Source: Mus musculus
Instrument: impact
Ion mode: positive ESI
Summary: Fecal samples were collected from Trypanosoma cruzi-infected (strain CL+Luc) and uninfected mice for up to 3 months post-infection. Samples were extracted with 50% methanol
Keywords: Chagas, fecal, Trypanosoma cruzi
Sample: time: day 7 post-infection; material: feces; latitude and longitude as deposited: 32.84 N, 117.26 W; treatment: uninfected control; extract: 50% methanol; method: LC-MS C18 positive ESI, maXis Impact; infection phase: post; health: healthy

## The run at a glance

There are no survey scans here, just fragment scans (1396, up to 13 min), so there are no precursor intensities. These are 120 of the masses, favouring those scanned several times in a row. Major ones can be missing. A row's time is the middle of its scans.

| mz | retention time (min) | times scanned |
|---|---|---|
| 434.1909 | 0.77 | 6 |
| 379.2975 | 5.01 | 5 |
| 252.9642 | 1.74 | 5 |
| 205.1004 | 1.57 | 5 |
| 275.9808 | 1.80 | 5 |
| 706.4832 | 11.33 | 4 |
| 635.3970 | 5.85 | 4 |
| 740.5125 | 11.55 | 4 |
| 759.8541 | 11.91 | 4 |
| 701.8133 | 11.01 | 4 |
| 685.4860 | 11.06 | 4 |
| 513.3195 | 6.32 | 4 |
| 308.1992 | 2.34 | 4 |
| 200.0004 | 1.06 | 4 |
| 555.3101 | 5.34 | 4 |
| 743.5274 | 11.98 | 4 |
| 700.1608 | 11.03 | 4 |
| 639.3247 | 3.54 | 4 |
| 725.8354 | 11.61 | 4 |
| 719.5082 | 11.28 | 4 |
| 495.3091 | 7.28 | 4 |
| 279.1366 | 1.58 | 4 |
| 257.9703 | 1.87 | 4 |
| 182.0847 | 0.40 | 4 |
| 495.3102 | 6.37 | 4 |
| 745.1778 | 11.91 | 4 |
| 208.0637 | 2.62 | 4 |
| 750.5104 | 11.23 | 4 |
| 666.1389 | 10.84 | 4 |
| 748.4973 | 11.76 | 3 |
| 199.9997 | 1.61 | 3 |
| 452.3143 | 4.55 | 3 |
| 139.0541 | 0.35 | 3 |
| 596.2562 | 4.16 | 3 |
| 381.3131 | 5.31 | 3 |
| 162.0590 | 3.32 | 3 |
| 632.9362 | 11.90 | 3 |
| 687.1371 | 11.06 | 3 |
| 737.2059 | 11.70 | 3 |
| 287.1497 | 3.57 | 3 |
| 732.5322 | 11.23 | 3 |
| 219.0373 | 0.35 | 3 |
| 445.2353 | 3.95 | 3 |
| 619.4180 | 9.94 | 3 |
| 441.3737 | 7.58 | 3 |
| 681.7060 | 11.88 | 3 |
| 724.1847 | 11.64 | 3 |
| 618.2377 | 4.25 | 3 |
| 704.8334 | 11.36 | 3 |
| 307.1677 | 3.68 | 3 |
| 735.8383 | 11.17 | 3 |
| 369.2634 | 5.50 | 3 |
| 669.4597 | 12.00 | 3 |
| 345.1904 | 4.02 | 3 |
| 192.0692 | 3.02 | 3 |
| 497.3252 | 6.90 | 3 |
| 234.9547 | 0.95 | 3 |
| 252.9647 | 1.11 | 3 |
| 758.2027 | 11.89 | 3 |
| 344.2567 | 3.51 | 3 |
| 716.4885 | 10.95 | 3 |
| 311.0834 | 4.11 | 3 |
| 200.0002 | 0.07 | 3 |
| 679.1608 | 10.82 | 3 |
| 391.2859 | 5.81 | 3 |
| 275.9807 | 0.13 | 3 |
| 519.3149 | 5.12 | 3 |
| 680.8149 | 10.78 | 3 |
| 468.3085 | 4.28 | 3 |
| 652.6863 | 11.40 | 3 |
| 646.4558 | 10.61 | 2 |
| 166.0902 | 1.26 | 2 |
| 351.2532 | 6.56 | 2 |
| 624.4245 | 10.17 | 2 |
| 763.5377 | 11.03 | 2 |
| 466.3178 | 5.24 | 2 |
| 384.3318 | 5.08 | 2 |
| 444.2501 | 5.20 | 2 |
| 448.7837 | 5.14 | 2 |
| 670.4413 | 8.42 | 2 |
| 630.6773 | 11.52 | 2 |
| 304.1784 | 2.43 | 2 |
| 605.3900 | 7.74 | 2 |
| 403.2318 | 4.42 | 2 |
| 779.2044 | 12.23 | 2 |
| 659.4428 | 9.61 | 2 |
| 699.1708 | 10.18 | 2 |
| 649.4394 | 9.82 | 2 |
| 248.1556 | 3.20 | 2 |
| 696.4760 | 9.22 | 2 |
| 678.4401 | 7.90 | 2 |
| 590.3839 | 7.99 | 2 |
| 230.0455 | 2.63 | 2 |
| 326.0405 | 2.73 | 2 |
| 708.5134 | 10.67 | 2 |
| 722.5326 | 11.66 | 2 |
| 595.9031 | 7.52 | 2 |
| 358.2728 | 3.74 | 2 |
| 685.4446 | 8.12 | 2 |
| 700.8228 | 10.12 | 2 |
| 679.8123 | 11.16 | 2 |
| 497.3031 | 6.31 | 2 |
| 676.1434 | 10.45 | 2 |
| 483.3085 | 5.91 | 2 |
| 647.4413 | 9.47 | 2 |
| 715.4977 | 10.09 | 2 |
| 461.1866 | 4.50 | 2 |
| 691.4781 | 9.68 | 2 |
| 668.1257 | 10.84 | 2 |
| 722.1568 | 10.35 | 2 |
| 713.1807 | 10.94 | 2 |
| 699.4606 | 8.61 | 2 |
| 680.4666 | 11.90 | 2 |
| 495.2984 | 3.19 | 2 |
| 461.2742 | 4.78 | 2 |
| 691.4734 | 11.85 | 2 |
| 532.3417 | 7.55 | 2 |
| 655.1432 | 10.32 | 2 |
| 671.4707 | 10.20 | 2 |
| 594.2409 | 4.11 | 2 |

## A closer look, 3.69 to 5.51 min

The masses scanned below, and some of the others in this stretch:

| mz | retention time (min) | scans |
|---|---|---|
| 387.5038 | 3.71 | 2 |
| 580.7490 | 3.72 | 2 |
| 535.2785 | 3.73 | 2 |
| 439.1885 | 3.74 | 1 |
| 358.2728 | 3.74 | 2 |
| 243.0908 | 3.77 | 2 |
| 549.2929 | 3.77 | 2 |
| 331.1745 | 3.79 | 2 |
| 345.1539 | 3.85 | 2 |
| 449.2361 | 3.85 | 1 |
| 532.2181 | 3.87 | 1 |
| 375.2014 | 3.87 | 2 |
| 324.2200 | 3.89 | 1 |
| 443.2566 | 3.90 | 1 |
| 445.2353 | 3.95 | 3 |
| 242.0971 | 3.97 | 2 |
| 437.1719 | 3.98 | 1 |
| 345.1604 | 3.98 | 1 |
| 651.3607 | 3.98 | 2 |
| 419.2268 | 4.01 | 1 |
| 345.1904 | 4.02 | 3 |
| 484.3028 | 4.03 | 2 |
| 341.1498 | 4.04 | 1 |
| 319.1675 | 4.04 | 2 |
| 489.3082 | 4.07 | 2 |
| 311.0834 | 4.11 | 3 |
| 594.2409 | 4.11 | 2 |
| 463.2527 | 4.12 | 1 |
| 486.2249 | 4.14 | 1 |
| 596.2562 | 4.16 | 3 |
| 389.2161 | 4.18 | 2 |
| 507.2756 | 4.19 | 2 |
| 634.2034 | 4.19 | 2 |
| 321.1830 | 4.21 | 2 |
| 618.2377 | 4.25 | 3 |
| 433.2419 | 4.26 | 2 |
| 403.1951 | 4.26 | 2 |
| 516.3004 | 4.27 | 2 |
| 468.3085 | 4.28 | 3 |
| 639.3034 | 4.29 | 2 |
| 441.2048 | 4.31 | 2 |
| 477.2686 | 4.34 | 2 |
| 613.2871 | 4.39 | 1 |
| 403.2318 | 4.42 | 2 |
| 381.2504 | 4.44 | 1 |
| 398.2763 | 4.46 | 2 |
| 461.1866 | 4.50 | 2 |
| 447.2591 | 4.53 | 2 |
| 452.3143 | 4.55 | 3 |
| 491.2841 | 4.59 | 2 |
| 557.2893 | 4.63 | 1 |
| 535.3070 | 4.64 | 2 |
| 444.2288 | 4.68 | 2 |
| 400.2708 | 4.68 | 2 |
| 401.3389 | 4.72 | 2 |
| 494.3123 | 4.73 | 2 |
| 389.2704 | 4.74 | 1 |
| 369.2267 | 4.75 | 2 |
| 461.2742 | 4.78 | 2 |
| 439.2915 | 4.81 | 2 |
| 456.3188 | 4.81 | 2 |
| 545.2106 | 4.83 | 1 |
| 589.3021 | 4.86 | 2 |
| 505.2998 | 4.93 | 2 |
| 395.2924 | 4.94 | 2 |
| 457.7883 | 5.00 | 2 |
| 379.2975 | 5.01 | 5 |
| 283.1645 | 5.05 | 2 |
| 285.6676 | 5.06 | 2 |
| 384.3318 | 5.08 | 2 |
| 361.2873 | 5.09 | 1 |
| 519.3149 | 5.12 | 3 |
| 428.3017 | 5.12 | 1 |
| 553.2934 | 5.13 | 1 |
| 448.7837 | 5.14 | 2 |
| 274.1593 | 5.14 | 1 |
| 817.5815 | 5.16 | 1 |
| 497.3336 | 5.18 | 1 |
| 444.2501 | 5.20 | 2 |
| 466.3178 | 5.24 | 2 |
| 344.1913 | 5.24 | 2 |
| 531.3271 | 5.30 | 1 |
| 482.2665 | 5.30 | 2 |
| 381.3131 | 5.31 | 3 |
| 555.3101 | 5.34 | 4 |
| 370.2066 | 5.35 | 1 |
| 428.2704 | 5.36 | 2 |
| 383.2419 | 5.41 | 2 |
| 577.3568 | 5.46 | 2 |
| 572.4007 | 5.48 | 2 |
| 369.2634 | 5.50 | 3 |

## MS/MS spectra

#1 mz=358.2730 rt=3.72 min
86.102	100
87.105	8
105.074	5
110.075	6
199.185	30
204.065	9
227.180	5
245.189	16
Ion formula probably C18H36N3O4+. Some main peaks are unassigned, so the spectrum may be mixed.

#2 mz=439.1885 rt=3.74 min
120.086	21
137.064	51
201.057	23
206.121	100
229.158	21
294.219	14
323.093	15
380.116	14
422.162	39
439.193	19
Ion formula probably C24H27N2O6+. This scan alone may not settle the call. Some main peaks are unassigned, so the spectrum may be mixed.

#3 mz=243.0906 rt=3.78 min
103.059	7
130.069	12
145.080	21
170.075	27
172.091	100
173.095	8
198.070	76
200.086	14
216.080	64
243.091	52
[M+H]+ of C12H10N4O2, probably lumichrome, Cc1cc2nc3[nH]c(=O)[nH]c(=O)c3nc2cc1C. Some main peaks are unassigned, so the spectrum may be mixed.

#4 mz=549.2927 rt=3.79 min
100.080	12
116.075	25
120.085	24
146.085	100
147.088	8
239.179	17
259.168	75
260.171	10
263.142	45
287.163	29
Ion formula probably C27H41N4O8+. Estimated probability 0.63.
Assigned peaks: 239.179 C18H23+; 263.142 C14H19N2O3+; 287.163 C13H23N2O5+

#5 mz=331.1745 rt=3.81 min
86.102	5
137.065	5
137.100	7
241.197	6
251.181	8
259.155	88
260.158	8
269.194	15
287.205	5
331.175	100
Ranked ion formulas (unconfirmed): C20H27O2S+ 0.57. Under C20H27O2S+: peaks explained: 269.194 C19H25O+, 259.155 C17H23S+, 251.181 C19H23+, 241.197 C18H25+, 137.065 C5H13O2S+. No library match.

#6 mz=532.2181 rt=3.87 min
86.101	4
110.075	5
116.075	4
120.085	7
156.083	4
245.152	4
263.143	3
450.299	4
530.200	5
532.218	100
No confident formula. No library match.

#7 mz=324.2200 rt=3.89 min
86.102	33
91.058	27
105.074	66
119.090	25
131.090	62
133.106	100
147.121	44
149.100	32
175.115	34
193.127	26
Ion formula probably C18H30NO4+. Some main peaks are unassigned, so the spectrum may be mixed.

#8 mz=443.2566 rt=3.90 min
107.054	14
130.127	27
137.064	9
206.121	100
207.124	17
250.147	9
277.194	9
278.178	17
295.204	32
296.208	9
Ion formula probably C25H35N2O5+. This scan alone may not settle the call. Some main peaks are unassigned, so the spectrum may be mixed.

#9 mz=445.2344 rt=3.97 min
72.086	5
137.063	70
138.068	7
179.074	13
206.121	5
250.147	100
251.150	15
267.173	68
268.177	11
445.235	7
[M+H]+ of C24H32N2O6; best candidate, uncertain: JBIR-94, COc1cc(CCC(=O)NCCCCNC(=O)CCc2ccc(O)c(OC)c2)ccc1O. Estimated probability 0.67. Class: Phenols.
Structure candidates for C24H32N2O6 [M+H]+, most likely first: JBIR-94, COc1cc(CCC(=O)NCCCCNC(=O)CCc2ccc(O)c(OC)c2)ccc1O 0.67; not listed 0.33
Assigned peaks: 250.147 C14H20NO3+; 267.173 C14H23N2O3+; 445.235 C24H33N2O6+ (precursor)

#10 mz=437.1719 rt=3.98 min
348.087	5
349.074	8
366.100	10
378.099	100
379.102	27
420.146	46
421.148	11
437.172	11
Neutral losses: NH3 to 420.146, C3H9N to 378.099. Ranked ion formulas (unconfirmed): C16H29N4O8S+ 0.23. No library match.

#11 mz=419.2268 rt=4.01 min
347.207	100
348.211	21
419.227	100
Ion C18H36NaO9+, likely [M+Na]+ of C18H36O9; structure open. Estimated probability 0.89. Class: Carboxylic acids and derivatives.
Structure candidates for C18H36O9 [M+Na]+, most likely first: CCCOCCOCCOCCOCCOCCOCCOCCC(=O)O 0.06; O=C(O)CCOCCCOCCCOCCCOCCCOCC(O)CO (in silico) 0.04; CC(C)OCCOCCOCCOCCOCCOCCOCCC(=O)O 0.04; COCCOCCOCCOCCOCCCOCCCOCCC(=O)O (in silico) 0.03; not listed 0.83

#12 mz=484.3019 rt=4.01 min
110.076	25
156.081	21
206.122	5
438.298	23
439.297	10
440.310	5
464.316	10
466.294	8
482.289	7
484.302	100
Neutral losses: H2O to 466.294, CO2 to 440.310, CH2O2 to 438.298. No confident formula. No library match.

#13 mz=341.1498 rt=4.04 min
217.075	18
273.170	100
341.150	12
Composition C17H22N2NaO4+; not identified further. Another ion of the same compound would help confirm this. Some main peaks are unassigned, so the spectrum may be mixed.

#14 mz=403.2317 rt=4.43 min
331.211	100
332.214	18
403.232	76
Ion C18H36NaO8+, likely [M+Na]+ of C18H36O8; structure open. Estimated probability 0.85.

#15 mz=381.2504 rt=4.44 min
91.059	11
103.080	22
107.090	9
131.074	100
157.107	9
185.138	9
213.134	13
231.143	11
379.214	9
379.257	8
Comes out with scan 14, and the two masses fit one molecule, C18H36O8, as [M+Na]+ there and [M+H]+ here. The ion is then C18H37O8+.

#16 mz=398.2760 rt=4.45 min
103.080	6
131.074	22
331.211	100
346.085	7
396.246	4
Appears at about the same time as scan 14, and the two masses fit one molecule, C18H36O8, as [M+Na]+ there and [M+NH4]+ here. So this ion is probably C18H40NO8+.
Assigned peaks: 331.211 C17H31O6+

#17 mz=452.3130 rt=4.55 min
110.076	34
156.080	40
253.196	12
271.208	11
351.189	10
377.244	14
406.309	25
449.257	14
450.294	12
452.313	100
Ion formula probably C24H42N3O5+.

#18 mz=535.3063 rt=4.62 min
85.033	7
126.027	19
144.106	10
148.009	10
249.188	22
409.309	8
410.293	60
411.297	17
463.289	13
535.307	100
Ion formula probably C25H47N2O8S+. Estimated probability 0.64.
Structure candidates for C25H46N2O8S [M+H]+, most likely first: C[N+](C)(C)CC(CC(=O)[O-])OC(=O)CCCCCCCC=CCCCCCC(=O)NCCS(=O)(=O)O (in silico) 0.22; not listed 0.78
Assigned peaks: 148.009 C4H6NO3S+; 463.289 C22H43N2O6S+; 535.307 C25H47N2O8S+ (precursor)

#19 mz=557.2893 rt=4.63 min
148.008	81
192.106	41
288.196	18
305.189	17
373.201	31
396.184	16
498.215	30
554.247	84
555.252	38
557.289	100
Ion formula probably C25H46N2NaO8S+. Another ion of the same compound would help confirm this. Estimated probability 0.71.
Assigned peaks: 148.008 C4H6NO3S+; 192.106 C8H18NO2S+; 396.184 C18H31NNaO5S+; 498.215 C22H37NNaO8S+; 557.289 C25H46N2NaO8S+ (precursor)

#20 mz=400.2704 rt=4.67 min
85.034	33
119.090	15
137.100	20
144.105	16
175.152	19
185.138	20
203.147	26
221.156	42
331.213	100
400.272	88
Composition C21H38NO6+; not identified further.

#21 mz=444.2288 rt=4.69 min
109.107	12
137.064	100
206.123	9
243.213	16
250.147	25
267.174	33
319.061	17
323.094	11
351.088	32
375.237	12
Ion formula probably C25H31N3NaO3+. The call may need more than this one scan. Some main peaks are unassigned, so the spectrum may be mixed.

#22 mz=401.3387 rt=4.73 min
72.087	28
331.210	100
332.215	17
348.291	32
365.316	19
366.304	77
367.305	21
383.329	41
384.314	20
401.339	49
Ion C22H45N2O4+, likely [M+H]+ of C22H44N2O4; structure open. Estimated probability 0.91.
Assigned peaks: 348.291 C22H38NO2+; 365.316 C22H41N2O2+; 366.304 C22H40NO3+; 383.329 C22H43N2O3+; 384.314 C22H42NO4+; 401.339 C22H45N2O4+ (precursor)

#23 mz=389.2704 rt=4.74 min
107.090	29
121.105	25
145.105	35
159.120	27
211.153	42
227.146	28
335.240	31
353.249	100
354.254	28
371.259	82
Composition C24H37O4+; not identified further. This scan alone may not settle the call. Some main peaks are unassigned, so the spectrum may be mixed.

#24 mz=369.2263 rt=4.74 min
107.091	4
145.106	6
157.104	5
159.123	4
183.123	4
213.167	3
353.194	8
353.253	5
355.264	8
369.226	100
Ion formula probably C18H34NaO6+. Another ion of the same compound would help confirm this.

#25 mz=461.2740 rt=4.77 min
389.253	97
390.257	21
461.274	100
Ion C21H42NaO9+, likely [M+Na]+ of C21H42O9; structure open. Estimated probability 0.78.
Structure candidates for C21H42O9 [M+Na]+, most likely first: CC(O)COC(C)COC(C)COC(C)COC(C)COC(C)COCCC(=O)O 0.24; CC(O)COC(C)COC(C)COC(C)COC(C)COC(C)COC(C)C(=O)O (in silico) 0.11; not listed 0.65

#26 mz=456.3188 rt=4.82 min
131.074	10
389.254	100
Appears at about the same time as scan 25, and the two masses fit one molecule, C21H42O9, as [M+Na]+ there and [M+NH4]+ here. That would make the ion C21H46NO9+.

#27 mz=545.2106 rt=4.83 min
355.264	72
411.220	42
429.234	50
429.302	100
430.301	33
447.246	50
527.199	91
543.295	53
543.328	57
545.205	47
Neutral losses: H2O to 527.199. No confident formula. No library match.

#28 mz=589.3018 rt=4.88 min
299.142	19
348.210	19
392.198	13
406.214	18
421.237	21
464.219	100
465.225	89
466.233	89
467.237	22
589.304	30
Ion C33H41N4O6+, likely [M+H]+ of C33H40N4O6; structure open. Estimated probability 0.87. Class: Tetrapyrroles and derivatives.
Structure candidates for C33H40N4O6 [M+H]+, most likely first: CC=C1C(=CC2=NC(=Cc3[nH]c(CC4NC(=O)C(CC)=C4C)c(C)c3CCC(=O)O)C(CCC(=O)O)=C2C)NC(=O)C1C (in silico) 0.13; not listed 0.87
Assigned peaks: 299.142 C17H19N2O3+; 348.210 C22H26N3O+; 392.198 C23H26N3O3+; 406.214 C24H28N3O3+; 464.219 C26H30N3O5+; 466.233 C26H32N3O5+; 589.304 C33H41N4O6+ (precursor)

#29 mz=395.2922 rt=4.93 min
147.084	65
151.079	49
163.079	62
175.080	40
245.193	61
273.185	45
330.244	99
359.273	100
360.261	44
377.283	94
Composition C22H39N2O4+; not identified further. This scan alone may not settle the call. Some main peaks are unassigned, so the spectrum may be mixed.

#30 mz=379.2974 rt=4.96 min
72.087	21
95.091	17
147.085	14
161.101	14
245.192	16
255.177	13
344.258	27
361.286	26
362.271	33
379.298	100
Ion formula probably C22H39N2O3+.

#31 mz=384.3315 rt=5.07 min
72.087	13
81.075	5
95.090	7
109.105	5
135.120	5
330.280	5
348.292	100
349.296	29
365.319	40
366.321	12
Ion formula probably C22H43N2O3+. The selected precursor is its M+1 isotope peak. Estimated probability 0.56.

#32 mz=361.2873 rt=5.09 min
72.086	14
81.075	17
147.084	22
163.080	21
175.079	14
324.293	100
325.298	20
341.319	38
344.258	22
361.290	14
Composition C22H37N2O2+; not identified further. This scan alone may not settle the call. Some main peaks are unassigned, so the spectrum may be mixed.

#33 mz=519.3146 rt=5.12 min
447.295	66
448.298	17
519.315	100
Ion formula probably C24H48NaO10+. Another ion of the same compound would help confirm this. Estimated probability 0.70.

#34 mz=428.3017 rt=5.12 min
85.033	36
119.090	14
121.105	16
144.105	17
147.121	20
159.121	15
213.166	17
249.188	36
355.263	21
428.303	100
Ion formula probably C23H42NO6+. This scan alone may not settle the call. Some main peaks are unassigned, so the spectrum may be mixed.

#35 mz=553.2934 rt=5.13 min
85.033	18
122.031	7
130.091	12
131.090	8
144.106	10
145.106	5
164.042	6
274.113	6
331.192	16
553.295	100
No confident formula. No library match.

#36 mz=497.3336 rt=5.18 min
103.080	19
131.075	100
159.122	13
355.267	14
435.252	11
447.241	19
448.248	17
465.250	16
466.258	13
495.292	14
No confident formula. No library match.

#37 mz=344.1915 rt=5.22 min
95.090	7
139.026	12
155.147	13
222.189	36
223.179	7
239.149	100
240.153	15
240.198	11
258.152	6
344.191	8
Ion formula probably C13H30NO9+. The call may need more than this one scan. Estimated probability 0.55.
Assigned peaks: 239.149 C10H23O6+; 344.191 C13H30NO9+ (precursor)

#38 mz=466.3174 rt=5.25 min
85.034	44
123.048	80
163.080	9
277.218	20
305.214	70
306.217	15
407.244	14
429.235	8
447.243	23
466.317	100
Composition C26H44NO6+; not identified further.

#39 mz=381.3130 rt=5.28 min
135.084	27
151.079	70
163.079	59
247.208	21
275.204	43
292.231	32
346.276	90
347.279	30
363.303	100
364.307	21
Ion formula probably C22H41N2O3+. This scan alone may not settle the call. Some main peaks are unassigned, so the spectrum may be mixed.

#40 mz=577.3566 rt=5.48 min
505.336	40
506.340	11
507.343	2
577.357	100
Ion C27H54NaO11+, likely [M+Na]+ of C27H54O11; structure open. Estimated probability 0.82. Class: Organooxygen compounds. Another ion of the same compound would help confirm this.

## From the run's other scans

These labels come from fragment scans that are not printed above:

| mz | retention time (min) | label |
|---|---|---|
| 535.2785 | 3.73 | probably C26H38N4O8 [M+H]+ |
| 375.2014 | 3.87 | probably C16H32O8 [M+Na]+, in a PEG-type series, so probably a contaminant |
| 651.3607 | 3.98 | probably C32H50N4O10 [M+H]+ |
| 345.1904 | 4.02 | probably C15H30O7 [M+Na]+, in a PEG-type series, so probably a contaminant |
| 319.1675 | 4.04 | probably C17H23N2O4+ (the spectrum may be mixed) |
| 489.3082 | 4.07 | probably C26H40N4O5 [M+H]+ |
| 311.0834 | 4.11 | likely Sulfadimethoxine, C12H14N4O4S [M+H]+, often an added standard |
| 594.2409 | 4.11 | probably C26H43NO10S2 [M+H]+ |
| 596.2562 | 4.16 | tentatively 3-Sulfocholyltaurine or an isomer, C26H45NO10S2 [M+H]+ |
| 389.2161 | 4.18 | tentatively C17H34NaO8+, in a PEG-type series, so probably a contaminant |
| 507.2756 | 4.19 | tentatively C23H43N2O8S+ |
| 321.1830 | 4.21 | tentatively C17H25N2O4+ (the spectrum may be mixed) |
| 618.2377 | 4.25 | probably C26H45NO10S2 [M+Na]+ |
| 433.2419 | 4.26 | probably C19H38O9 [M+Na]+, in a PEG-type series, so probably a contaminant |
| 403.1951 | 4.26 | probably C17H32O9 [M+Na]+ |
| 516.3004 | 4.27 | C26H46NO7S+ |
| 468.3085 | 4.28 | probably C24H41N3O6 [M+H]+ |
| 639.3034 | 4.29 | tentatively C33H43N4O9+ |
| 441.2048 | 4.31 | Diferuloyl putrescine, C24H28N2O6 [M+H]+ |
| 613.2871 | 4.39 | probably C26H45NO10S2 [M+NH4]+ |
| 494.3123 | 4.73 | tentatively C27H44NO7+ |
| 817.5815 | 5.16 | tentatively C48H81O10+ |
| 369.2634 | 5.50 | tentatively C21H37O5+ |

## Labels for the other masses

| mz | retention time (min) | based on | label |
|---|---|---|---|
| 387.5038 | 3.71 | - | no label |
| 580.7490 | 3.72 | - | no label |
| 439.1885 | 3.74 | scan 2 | tentatively C24H27N2O6+ (the spectrum may be mixed) |
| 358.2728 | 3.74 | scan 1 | tentatively C18H36N3O4+ (the spectrum may be mixed) |
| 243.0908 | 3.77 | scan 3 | likely lumichrome, C12H10N4O2 [M+H]+ (the spectrum may be mixed) |
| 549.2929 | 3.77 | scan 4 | tentatively C27H41N4O8+ |
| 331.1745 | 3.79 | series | probably an ethoxylated polymer, in a series 44.026 Da apart in neutral mass |
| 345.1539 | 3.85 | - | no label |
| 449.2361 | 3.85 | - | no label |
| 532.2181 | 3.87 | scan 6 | no label |
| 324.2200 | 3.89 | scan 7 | tentatively C18H30NO4+ (the spectrum may be mixed) |
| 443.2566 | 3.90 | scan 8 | tentatively C25H35N2O5+ (the spectrum may be mixed) |
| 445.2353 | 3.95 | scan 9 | tentatively JBIR-94, C24H32N2O6 [M+H]+ |
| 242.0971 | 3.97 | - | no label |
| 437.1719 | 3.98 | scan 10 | no label |
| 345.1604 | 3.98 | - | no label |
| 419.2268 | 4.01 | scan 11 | probably C18H36O9 [M+Na]+, in a PEG-type series, so probably a contaminant |
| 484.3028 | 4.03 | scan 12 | no label |
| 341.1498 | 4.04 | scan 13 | probably C17H22N2NaO4+ (the spectrum may be mixed) |
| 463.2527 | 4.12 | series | probably an ethoxylated polymer, in a series 44.026 Da apart in neutral mass |
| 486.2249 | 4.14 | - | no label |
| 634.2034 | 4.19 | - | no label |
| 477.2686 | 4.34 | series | probably an ethoxylated polymer, in a series 44.026 Da apart in neutral mass |
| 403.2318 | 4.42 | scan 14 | probably C18H36O8 [M+Na]+ |
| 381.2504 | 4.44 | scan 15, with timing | probably [M+H]+ of the molecule that gives 403.2318 (C18H36O8) |
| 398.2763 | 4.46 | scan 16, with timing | probably [M+NH4]+ of the molecule that gives 403.2318 (C18H36O8) |
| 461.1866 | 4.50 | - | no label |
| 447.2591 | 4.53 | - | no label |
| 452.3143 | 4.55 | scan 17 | tentatively C24H42N3O5+ |
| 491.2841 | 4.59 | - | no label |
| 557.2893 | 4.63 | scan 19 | tentatively C25H46N2NaO8S+ |
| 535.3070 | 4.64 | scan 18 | tentatively C25H47N2O8S+ |
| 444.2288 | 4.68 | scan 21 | tentatively C25H31N3NaO3+ (the spectrum may be mixed) |
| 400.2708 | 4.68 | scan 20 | probably C21H38NO6+ |
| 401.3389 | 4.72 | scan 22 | probably C22H44N2O4 [M+H]+ |
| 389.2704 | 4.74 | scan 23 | probably C24H37O4+ (the spectrum may be mixed) |
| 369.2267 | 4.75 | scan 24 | tentatively C18H34NaO6+ |
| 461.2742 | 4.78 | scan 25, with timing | probably [M+Na]+ of the molecule that gives 456.3188 (C21H42O9) |
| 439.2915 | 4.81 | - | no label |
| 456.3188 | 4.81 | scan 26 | probably C21H42O9 [M+NH4]+ |
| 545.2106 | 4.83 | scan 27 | no label |
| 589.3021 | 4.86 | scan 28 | probably C33H40N4O6 [M+H]+ |
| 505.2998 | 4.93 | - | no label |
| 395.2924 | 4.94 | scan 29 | probably C22H39N2O4+ (the spectrum may be mixed) |
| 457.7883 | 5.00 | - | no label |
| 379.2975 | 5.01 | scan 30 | tentatively C22H39N2O3+ |
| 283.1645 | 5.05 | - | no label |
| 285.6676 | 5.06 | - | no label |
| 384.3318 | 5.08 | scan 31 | perhaps an isotope peak of C22H43N2O3+ |
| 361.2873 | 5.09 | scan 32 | probably C22H37N2O2+ (the spectrum may be mixed) |
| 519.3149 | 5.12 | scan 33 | tentatively C24H48NaO10+ |
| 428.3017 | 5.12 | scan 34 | tentatively C23H42NO6+ (the spectrum may be mixed) |
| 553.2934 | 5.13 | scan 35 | no label |
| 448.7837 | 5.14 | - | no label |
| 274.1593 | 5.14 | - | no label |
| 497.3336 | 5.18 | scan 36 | no label |
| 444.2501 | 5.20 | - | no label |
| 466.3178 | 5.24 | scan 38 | probably C26H44NO6+ |
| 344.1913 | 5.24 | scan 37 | tentatively C13H30NO9+ |
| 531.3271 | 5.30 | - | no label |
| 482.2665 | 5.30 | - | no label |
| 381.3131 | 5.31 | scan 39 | tentatively C22H41N2O3+ (the spectrum may be mixed) |
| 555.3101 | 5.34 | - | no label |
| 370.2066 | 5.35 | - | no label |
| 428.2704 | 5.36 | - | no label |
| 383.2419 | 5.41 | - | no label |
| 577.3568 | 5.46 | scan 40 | probably C27H54O11 [M+Na]+ |
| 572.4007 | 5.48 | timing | probably [M+NH4]+ of the molecule that gives 577.3568 (C27H54O11) |

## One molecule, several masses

- At 4.42 min, 3 masses probably come from one molecule, C18H36O8: 403.2318 [M+Na]+, 381.2504 [M+H]+ and 398.2763 [M+NH4]+.
- At 4.81 min, 2 masses probably come from one molecule, C21H42O9: 456.3188 [M+NH4]+ and 461.2742 [M+Na]+.
- At 5.46 min, 2 masses probably come from one molecule, C27H54O11: 577.3568 [M+Na]+ and 572.4007 [M+NH4]+.